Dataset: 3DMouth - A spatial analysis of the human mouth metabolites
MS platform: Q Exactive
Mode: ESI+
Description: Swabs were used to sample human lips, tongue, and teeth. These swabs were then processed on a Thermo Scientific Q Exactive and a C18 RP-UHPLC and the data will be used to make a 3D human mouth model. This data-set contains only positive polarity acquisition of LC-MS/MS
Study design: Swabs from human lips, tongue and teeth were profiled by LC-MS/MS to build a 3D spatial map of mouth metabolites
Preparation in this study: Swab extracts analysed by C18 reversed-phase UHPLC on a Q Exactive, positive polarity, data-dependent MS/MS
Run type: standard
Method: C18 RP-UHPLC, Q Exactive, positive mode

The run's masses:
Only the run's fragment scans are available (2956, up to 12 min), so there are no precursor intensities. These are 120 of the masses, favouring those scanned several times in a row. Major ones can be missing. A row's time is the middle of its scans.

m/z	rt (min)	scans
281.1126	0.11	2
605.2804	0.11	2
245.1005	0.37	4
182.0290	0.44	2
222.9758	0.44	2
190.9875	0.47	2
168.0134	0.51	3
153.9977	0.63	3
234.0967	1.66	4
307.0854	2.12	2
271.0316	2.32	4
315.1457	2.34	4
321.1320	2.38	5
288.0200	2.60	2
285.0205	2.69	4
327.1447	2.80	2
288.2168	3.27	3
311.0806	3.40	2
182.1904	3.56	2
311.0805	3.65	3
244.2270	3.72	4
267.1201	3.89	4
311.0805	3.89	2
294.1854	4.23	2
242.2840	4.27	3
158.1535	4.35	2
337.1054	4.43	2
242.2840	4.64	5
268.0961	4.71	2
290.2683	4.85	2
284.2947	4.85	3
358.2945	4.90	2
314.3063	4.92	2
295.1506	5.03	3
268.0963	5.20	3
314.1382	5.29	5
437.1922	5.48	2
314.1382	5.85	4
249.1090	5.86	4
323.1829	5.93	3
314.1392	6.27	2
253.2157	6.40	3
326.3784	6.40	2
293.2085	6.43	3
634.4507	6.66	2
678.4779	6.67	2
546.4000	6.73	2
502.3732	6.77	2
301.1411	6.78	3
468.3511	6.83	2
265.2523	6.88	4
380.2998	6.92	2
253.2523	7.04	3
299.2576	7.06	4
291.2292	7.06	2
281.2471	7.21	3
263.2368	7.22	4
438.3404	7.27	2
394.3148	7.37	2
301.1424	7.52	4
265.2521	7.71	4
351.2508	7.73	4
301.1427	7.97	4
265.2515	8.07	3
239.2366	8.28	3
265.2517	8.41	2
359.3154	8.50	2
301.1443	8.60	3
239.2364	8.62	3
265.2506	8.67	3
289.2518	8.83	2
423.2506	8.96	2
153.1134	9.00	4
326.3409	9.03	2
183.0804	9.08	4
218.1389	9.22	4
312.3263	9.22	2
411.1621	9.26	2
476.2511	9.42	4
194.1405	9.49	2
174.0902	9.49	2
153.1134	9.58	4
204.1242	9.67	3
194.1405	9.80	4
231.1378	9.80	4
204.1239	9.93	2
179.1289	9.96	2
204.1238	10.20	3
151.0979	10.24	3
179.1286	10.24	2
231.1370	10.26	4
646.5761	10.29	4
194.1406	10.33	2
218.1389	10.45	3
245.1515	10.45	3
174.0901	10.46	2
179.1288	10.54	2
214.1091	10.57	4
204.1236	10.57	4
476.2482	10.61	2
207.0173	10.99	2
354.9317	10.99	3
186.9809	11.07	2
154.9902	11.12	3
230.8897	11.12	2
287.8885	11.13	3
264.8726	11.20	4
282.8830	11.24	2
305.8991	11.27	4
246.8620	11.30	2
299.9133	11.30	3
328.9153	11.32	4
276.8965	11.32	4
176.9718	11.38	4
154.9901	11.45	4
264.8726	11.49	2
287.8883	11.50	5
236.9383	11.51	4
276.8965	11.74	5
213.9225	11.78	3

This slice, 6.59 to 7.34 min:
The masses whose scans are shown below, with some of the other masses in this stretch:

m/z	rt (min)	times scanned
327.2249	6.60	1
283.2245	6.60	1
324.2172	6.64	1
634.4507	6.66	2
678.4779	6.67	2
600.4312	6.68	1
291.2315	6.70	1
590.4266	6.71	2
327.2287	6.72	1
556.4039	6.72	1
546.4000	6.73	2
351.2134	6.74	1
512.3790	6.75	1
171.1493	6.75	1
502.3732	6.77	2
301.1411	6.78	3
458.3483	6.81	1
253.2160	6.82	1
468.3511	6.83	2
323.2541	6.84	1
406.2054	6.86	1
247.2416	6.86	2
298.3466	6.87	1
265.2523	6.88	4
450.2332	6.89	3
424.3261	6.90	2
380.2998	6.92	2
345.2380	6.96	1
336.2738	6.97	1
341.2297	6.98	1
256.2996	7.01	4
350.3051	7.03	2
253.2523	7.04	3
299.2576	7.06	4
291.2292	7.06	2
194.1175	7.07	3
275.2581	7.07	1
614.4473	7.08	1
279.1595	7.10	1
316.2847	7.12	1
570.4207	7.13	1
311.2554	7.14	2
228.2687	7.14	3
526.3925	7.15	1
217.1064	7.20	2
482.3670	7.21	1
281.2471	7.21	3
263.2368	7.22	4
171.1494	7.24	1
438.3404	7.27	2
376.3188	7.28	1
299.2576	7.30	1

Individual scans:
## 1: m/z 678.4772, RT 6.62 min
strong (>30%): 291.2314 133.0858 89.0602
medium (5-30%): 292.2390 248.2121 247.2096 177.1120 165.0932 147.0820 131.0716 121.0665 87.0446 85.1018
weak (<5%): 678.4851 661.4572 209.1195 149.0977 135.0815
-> [M+NH4]+ of C35H64O11; a weak lead is CCCCCCCCCc1ccc(OCCOCCOCCOCCOCCOCCOCCOCCOCCOCCO)cc1 or something close to it.
Peaks: 85.1018 C6H13+; 87.0446 C4H7O2+; 89.0602 C4H9O2+; 131.0716 C6H11O3+; 133.0858 C6H13O3+; 135.0815 C9H11O+; 147.0820 C10H11O+; 149.0977 C10H13O+; 177.1120 C8H17O4+; 291.2314 C19H31O2+; 678.4851 C35H68NO11+ (precursor)
Ranked candidates for C35H64O11 [M+NH4]+: CCCCCCCCCc1ccc(OCCOCCOCCOCCOCCOCCOCCOCCOCCOCCO)cc1 (18%); CCCCCCC(C)(C)c1ccc(OCCOCCOCCOCCOCCOCCOCCOCCOCCOCCO)cc1 (14%); CC(C)CC(C)CC(C)c1ccc(OCCOCCOCCOCCOCCOCCOCCOCCOCCOCCO)cc1 (6%); something else (62%)

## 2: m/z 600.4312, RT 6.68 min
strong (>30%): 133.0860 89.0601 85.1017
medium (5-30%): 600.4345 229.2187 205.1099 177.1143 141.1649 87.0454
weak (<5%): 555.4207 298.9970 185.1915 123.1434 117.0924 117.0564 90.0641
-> Likely formula C29H58O11 ([M+NH4]+, ion C29H62NO11+). This scan alone may not settle the call.
Peaks: 85.1017 C6H13+; 87.0454 C4H7O2+; 89.0601 C4H9O2+; 133.0860 C6H13O3+; 141.1649 C10H21+; 177.1143 C11H15NO+•; 205.1099 C12H15NO2+•; 600.4345 C29H62NO11+ (precursor)
Ranked candidates for C29H58O11 [M+NH4]+: CCCCCCCCCCCOCCOCCOCCOCCOCCOCCOCCOCCOCC(=O)O (in silico) (12%); CCCCCCCCCCC(=O)OCCOCCOCCOCCOCCOCCOCCOCCOCCO (in silico) (3%); something else (85%)

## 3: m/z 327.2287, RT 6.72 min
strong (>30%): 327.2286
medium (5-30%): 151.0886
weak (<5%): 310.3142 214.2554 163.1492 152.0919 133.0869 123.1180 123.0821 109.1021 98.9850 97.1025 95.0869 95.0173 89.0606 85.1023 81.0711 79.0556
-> Best ion formula, uncertain: C20H32NaO2+. Another ion of the same compound would help confirm this.

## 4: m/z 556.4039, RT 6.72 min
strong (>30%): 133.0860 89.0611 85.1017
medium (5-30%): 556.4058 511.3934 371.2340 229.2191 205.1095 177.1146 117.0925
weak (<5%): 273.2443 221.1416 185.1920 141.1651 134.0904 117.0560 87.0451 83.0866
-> Best ion formula, uncertain: C27H58NO10+. This scan alone may not settle the call.
Peaks: 85.1017 C6H13+; 89.0611 C4H9O2+; 117.0925 C6H13O2+; 133.0860 C6H13O3+; 177.1146 C11H15NO+•; 273.2443 C16H33O3+; 556.4058 C27H58NO10+ (precursor)
Ranked candidates for C27H54O10 [M+NH4]+: CCCCCCCCCCCOCCOCCOCCOCCOCCOCCOCCOCC(=O)O (28%); something else (72%)

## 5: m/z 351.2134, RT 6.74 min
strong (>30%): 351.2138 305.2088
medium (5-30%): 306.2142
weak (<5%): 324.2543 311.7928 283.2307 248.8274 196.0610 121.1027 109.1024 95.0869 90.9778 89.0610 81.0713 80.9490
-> Best ion formula, uncertain: C18H32NaO5+. The call may need more than this one scan.
Peaks: 95.0869 C7H11+; 109.1024 C8H13+; 121.1027 C9H13+; 305.2088 C17H30NaO3+ (loss of CH2O2); 351.2138 C18H32NaO5+ (precursor)

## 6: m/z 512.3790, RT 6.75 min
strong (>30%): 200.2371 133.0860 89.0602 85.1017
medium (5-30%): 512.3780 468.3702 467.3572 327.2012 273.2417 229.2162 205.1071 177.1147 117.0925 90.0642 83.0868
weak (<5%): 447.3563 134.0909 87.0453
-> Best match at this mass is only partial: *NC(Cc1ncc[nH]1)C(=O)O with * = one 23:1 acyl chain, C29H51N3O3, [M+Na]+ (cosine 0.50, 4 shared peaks). Formula candidates: C25H54NO9+, score 0.42. Mass differences fit CH3NO to 467.3572. By mass alone: 117.0925 C6H13O2+, 89.0602 C4H9O2+, 85.1017 C6H13+, 83.0868 C6H11+. Possible markers: 89.0602 (polyethylene glycol unit).

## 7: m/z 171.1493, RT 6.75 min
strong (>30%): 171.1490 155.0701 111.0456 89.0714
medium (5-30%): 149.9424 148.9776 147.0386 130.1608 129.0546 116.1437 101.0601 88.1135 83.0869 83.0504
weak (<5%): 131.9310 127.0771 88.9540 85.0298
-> Likely formula C9H18N2O ([M+H]+, ion C9H19N2O+).

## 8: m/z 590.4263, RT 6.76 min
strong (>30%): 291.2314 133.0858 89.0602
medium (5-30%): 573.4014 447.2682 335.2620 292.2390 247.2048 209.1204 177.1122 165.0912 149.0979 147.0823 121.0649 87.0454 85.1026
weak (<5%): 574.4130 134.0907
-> [M+NH4]+ of C31H56O9; a weak lead is CCCCCCCCCc1ccc(OCCOCCOCCOCCOCCOCCOCCOCCO)cc1 or something close to it. Class: Phenol ethers.
Peaks: 85.1026 C6H13+; 87.0454 C4H7O2+; 121.0649 C8H9O+; 165.0912 C10H13O2+; 247.2048 C17H27O+; 291.2314 C19H31O2+; 573.4014 C31H57O9+ (loss of NH3)
Ranked candidates for C31H56O9 [M+NH4]+: CCCCCCCCCc1ccc(OCCOCCOCCOCCOCCOCCOCCOCCO)cc1 (30%); CCCCCCC(C)(C)c1ccc(OCCOCCOCCOCCOCCOCCOCCOCCO)cc1 (20%); something else (50%)

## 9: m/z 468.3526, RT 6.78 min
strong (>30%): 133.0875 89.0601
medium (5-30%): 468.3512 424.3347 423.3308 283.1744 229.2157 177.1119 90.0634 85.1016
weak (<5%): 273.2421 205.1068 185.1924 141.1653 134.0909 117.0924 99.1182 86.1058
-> Best ion formula, uncertain: C23H50NO8+. Another ion of the same compound would help confirm this.
Peaks: 85.1016 C6H13+; 89.0601 C4H9O2+; 133.0875 C6H13O3+; 177.1119 C8H17O4+; 205.1068 C9H17O5+; 229.2157 C14H29O2+; 273.2421 C16H33O3+; 283.1744 C12H27O7+; 423.3308 C22H47O7+ (loss of CH3NO); 468.3512 C23H50NO8+ (precursor)

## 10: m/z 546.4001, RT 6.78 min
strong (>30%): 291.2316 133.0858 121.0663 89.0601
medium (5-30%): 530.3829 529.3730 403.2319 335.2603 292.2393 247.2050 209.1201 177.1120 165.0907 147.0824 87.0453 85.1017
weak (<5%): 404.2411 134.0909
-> [M+NH4]+ of C29H52O8; a weak lead is CCCCCCCCCc1ccc(OCCOCCOCCOCCOCCOCCOCCO)cc1 or something close to it.
Peaks: 85.1017 C6H13+; 87.0453 C4H7O2+; 121.0663 C8H9O+; 165.0907 C10H13O2+; 209.1201 C15H15N+•; 247.2050 C17H27O+; 291.2316 C19H31O2+; 292.2393 C19H32O2+•; 403.2319 C20H35O8+; 529.3730 C29H53O8+ (loss of NH3)
Ranked candidates for C29H52O8 [M+NH4]+: CCCCCCCCCc1ccc(OCCOCCOCCOCCOCCOCCOCCO)cc1 (22%); CCCCCCC(C)(C)c1ccc(OCCOCCOCCOCCOCCOCCOCCO)cc1 (18%); something else (60%)

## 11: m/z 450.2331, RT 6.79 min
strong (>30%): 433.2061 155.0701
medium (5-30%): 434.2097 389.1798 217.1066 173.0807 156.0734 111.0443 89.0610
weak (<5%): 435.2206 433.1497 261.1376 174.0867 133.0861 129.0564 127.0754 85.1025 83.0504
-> [M+NH4]+ of C20H32O10, probably 1,4,7,14,17,20-hexaoxacyclohexacosane-8,13,21,26-tetrone, O=C1CCCCC(=O)OCCOCCOC(=O)CCCCC(=O)OCCOCCO1.
Peaks: 83.0504 C5H7O+; 89.0610 C4H9O2+; 111.0443 C6H7O2+; 133.0861 C6H13O3+; 155.0701 C8H11O3+; 173.0807 C8H13O4+; 217.1066 C10H17O5+; 389.1798 C18H29O9+ (loss of C2H7NO); 433.2061 C20H33O10+ (loss of NH3)
Ranked candidates for C20H32O10 [M+NH4]+: 1,4,7,14,17,20-hexaoxacyclohexacosane-8,13,21,26-tetrone, O=C1CCCCC(=O)OCCOCCOC(=O)CCCCC(=O)OCCOCCO1 (74%); something else (26%)

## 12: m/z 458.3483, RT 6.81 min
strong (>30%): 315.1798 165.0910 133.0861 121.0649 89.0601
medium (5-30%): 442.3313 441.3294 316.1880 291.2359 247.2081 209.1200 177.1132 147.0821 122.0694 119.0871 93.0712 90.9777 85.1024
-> Likely formula C25H44O6 ([M+NH4]+, ion C25H48NO6+).
Peaks: 85.1024 C6H13+; 93.0712 C7H9+; 121.0649 C8H9O+; 165.0910 C10H13O2+; 209.1200 C15H15N+•; 247.2081 C17H27O+; 315.1798 C16H27O6+
Ranked candidates for C25H44O6 [M+NH4]+: CCCCCCC(C)(C)c1ccc(OCCOCCOCCOCCOCCO)cc1 (28%); CCCCCCCCCc1ccc(OCCOCCOCCOCCOCCO)cc1 (14%); something else (58%)

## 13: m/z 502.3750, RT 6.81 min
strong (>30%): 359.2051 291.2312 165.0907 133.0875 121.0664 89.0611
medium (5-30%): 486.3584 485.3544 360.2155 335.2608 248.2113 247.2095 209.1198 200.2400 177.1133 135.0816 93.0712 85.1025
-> Likely formula C27H48O7 ([M+NH4]+, ion C27H52NO7+).
Peaks: 85.1025 C6H13+; 93.0712 C7H9+; 135.0816 C9H11O+; 165.0907 C10H13O2+; 209.1198 C15H15N+•; 359.2051 C18H31O7+
Ranked candidates for C27H48O7 [M+NH4]+: CCCCCCC(C)(C)c1ccc(OCCOCCOCCOCCOCCOCCO)cc1 (21%); CCCCCCCCCc1ccc(OCCOCCOCCOCCOCCOCCO)cc1 (14%); something else (65%)

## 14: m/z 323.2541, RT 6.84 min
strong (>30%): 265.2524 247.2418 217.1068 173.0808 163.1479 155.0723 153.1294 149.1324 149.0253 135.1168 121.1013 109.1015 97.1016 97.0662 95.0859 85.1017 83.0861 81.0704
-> By mass alone: 121.1013 C9H13+, 109.1015 C8H13+, 97.1016 C7H13+, 97.0662 C6H9O+, 95.0859 C7H11+, 85.1017 C6H13+, 83.0861 C6H11+, 81.0704 C6H9+.

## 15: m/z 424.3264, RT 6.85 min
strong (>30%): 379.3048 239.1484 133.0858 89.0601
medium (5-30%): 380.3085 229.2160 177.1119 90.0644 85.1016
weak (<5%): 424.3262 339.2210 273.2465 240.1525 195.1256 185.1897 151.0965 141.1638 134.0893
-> Best ion formula, uncertain: C21H46NO7+.
Peaks: 85.1016 C6H13+; 89.0601 C4H9O2+; 133.0858 C6H13O3+; 151.0965 C6H15O4+; 177.1119 C8H17O4+; 229.2160 C14H29O2+; 239.1484 C10H23O6+; 379.3048 C20H43O6+ (loss of CH3NO); 424.3262 C21H46NO7+ (precursor)
Ranked candidates for C21H42O7 [M+NH4]+: CCCCCCCCCCOCCOCCOCCOCCOCCOC=O (in silico) (13%); something else (87%)

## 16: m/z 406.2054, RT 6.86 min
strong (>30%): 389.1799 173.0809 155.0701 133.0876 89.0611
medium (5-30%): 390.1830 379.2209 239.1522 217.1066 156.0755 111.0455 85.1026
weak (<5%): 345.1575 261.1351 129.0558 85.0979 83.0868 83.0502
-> [M+NH4]+ of C18H28O9; a weak lead is 1,4,7,14,17-pentaoxacyclotricosane-8,13,18,23-tetrone, O=C1CCCCC(=O)OCCOC(=O)CCCCC(=O)OCCOCCO1 or something close to it.
Peaks: 89.0611 C4H9O2+; 111.0455 C6H7O2+; 155.0701 C8H11O3+; 173.0809 C8H13O4+; 217.1066 C10H17O5+; 389.1799 C18H29O9+ (loss of NH3)
Ranked candidates for C18H28O9 [M+NH4]+: 1,4,7,14,17-pentaoxacyclotricosane-8,13,18,23-tetrone, O=C1CCCCC(=O)OCCOC(=O)CCCCC(=O)OCCOCCO1 (36%); something else (64%)

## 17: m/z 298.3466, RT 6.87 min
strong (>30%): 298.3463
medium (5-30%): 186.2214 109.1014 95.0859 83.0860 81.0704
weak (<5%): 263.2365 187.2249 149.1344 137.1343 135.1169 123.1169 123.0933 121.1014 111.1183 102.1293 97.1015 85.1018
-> Composition C20H44N+; not identified further. This scan alone may not settle the call.
Peaks: 83.0860 C6H11+; 85.1018 C6H13+; 97.1015 C7H13+; 111.1183 C8H15+; 186.2214 C12H28N+; 298.3463 C20H44N+ (precursor)

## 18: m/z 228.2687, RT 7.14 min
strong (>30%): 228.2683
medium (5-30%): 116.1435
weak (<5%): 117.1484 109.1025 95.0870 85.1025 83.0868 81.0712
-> Composition C15H34N+; not identified further.
Peaks: 83.0868 C6H11+; 116.1435 C7H18N+; 228.2683 C15H34N+ (precursor)

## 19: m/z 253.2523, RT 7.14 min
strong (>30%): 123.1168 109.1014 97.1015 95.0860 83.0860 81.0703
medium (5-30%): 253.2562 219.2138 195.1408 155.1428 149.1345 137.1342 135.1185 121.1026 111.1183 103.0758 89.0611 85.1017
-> Composition C17H33O+; not identified further. Another ion of the same compound would help confirm this.
Peaks: 81.0703 C6H9+; 83.0860 C6H11+; 85.1017 C6H13+; 95.0860 C7H11+; 97.1015 C7H13+; 109.1014 C8H13+; 111.1183 C8H15+; 121.1026 C9H13+; 123.1168 C9H15+; 155.1428 C10H19O+ (loss of C7H14); 253.2562 C17H33O+ (precursor)

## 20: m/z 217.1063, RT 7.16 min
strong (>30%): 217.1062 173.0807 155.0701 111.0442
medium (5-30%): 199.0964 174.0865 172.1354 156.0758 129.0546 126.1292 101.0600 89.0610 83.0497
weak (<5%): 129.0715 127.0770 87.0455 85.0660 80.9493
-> Composition C10H17O5+; not identified further. May be an in-source fragment.
Peaks: 83.0497 C5H7O+; 87.0455 C4H7O2+; 89.0610 C4H9O2+; 101.0600 C5H9O2+; 111.0442 C6H7O2+; 129.0546 C6H9O3+ (loss of C4H8O2); 155.0701 C8H11O3+ (loss of C2H6O2); 173.0807 C8H13O4+ (loss of C2H4O); 199.0964 C10H15O4+ (loss of H2O); 217.1062 C10H17O5+ (precursor)

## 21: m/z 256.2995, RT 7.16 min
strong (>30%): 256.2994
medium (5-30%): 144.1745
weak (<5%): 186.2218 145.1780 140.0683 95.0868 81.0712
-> Composition C17H38N+; not identified further.
Peaks: 144.1745 C9H22N+; 186.2218 C12H28N+ (loss of C5H10); 256.2994 C17H38N+ (precursor)

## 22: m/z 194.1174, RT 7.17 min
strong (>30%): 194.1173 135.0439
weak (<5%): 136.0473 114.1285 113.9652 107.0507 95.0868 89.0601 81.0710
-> Composition C11H16NO2+; not identified further.
Peaks: 135.0439 C8H7O2+ (loss of C3H9N); 194.1173 C11H16NO2+ (precursor)

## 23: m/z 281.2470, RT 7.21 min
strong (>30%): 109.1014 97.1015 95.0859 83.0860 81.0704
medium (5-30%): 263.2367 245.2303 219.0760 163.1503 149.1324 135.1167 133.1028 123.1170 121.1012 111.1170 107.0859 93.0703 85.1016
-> Composition C18H33O2+; not identified further. Class: Fatty Acyls.
Peaks: 81.0704 C6H9+; 83.0860 C6H11+; 85.1016 C6H13+; 93.0703 C7H9+; 95.0859 C7H11+; 97.1015 C7H13+; 107.0859 C8H11+; 109.1014 C8H13+; 111.1170 C8H15+; 121.1012 C9H13+; 123.1170 C9H15+; 135.1167 C10H15+; 149.1324 C11H17+; 263.2367 C18H31O+ (loss of H2O)

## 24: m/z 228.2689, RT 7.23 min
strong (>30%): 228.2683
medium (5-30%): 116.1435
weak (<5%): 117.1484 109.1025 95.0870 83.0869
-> Composition C15H34N+; not identified further. Class: Organonitrogen compounds.
Peaks: 83.0869 C6H11+; 116.1435 C7H18N+; 228.2683 C15H34N+ (precursor)

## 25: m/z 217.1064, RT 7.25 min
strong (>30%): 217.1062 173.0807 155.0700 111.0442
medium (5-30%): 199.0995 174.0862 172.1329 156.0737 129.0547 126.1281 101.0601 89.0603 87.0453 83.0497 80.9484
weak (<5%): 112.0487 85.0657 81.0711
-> Composition C10H17O5+; not identified further. May be an in-source fragment.
Peaks: 83.0497 C5H7O+; 87.0453 C4H7O2+; 89.0603 C4H9O2+; 101.0601 C5H9O2+; 111.0442 C6H7O2+; 129.0547 C6H9O3+ (loss of C4H8O2); 155.0700 C8H11O3+ (loss of C2H6O2); 173.0807 C8H13O4+ (loss of C2H4O); 217.1062 C10H17O5+ (precursor)

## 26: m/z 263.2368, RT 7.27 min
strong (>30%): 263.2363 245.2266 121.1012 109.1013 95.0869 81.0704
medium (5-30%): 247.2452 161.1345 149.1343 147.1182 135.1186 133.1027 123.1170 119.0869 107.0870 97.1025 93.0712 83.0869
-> Composition C18H31O+; not identified further.
Peaks: 81.0704 C6H9+; 83.0869 C6H11+; 93.0712 C7H9+; 95.0869 C7H11+; 97.1025 C7H13+; 107.0870 C8H11+; 109.1013 C8H13+; 119.0869 C9H11+; 121.1012 C9H13+; 123.1170 C9H15+; 133.1027 C10H13+; 147.1182 C11H15+; 245.2266 C18H29+ (loss of H2O); 263.2363 C18H31O+ (precursor)

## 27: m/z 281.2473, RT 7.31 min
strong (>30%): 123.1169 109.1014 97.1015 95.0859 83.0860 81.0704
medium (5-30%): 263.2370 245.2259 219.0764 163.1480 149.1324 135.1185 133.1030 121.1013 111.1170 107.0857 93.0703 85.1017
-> Composition C18H33O2+; not identified further.
Peaks: 81.0704 C6H9+; 83.0860 C6H11+; 85.1017 C6H13+; 93.0703 C7H9+; 95.0859 C7H11+; 97.1015 C7H13+; 107.0857 C8H11+; 109.1014 C8H13+; 111.1170 C8H15+; 121.1013 C9H13+; 123.1169 C9H15+; 149.1324 C11H17+; 163.1480 C12H19+; 245.2259 C18H29+ (loss of 2 H2O); 263.2370 C18H31O+ (loss of H2O)

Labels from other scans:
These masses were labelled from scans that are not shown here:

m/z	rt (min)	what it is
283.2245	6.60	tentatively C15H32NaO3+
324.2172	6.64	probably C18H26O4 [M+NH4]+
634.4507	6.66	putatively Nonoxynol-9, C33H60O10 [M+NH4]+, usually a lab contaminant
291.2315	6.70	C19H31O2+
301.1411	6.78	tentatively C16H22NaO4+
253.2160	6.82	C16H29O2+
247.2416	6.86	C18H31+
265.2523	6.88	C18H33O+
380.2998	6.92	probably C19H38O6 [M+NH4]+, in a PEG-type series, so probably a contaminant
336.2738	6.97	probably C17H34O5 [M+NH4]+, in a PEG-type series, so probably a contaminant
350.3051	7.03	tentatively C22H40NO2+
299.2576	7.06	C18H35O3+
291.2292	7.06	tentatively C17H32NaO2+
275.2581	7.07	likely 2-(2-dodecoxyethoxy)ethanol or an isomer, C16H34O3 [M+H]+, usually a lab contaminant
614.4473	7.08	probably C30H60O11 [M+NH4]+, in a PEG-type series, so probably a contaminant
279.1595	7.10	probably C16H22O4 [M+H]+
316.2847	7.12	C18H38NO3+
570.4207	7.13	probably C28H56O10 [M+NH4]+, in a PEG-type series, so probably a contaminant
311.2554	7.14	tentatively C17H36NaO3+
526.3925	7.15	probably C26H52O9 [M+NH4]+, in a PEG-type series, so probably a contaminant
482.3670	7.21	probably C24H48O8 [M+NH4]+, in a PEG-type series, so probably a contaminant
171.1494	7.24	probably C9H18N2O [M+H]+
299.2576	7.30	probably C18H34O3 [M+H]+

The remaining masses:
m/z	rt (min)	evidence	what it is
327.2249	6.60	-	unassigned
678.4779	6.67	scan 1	tentatively CCCCCCCCCc1ccc(OCCOCCOCCOCCOCCOCCOCCOCCOCCOCCO)cc1 or an isomer, C35H64O11 [M+NH4]+, usually a lab contaminant
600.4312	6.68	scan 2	probably C29H58O11 [M+NH4]+, in a PEG-type series, so probably a contaminant
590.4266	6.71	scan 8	tentatively CCCCCCCCCc1ccc(OCCOCCOCCOCCOCCOCCOCCOCCO)cc1 or an isomer, C31H56O9 [M+NH4]+, usually a lab contaminant
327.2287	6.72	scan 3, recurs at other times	tentatively C20H32NaO2+ (perhaps background, or a peak's tail)
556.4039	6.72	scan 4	tentatively C27H58NO10+, in a PEG-type series, so probably a contaminant
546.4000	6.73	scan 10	tentatively CCCCCCCCCc1ccc(OCCOCCOCCOCCOCCOCCOCCO)cc1 or an isomer, C29H52O8 [M+NH4]+, usually a lab contaminant
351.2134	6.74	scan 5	tentatively C18H32NaO5+
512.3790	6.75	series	probably a PEG-type polymer or detergent, one of a series with steps of C2H4O
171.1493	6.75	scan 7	probably C9H18N2O [M+H]+
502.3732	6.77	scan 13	probably C27H48O7 [M+NH4]+, in a PEG-type series, so probably a contaminant
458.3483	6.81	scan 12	probably C25H44O6 [M+NH4]+, in a PEG-type series, so probably a contaminant
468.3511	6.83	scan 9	tentatively C23H50NO8+, in a PEG-type series, so probably a contaminant
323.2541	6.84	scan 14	unassigned
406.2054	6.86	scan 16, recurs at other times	tentatively 1,4,7,14,17-pentaoxacyclotricosane-8,13,18,23-tetrone or an isomer, C18H28O9 [M+NH4]+, usually a lab contaminant (perhaps background, or a peak's tail)
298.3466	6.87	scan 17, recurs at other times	probably C20H44N+ (perhaps background, or a peak's tail)
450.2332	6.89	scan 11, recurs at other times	likely 1,4,7,14,17,20-hexaoxacyclohexacosane-8,13,21,26-tetrone, C20H32O10 [M+NH4]+, usually a lab contaminant (perhaps background, or a peak's tail)
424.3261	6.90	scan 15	tentatively C21H46NO7+, in a PEG-type series, so probably a contaminant
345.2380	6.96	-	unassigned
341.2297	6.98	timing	probably [M+Na]+ of the molecule that gives 336.2738 (C17H34O5), in a PEG-type series, so probably a contaminant
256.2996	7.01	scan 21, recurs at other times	C17H38N+ (perhaps background, or a peak's tail)
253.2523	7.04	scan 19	probably C17H33O+
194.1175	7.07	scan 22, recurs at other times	C11H16NO2+ (perhaps background, or a peak's tail)
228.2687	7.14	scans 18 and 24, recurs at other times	C15H34N+ (perhaps background, or a peak's tail)
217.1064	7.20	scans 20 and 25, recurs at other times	C10H17O5+ (perhaps background, or a peak's tail)
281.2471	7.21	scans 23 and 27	C18H33O2+
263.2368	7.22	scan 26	C18H31O+
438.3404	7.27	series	probably a PEG-type polymer or detergent, one of a series with steps of C2H4O
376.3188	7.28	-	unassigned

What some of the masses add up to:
- At 6.97 min, 2 masses probably come from one molecule, C17H34O5, in a PEG-type series, so probably a contaminant: 336.2738 [M+NH4]+ and 341.2297 [M+Na]+.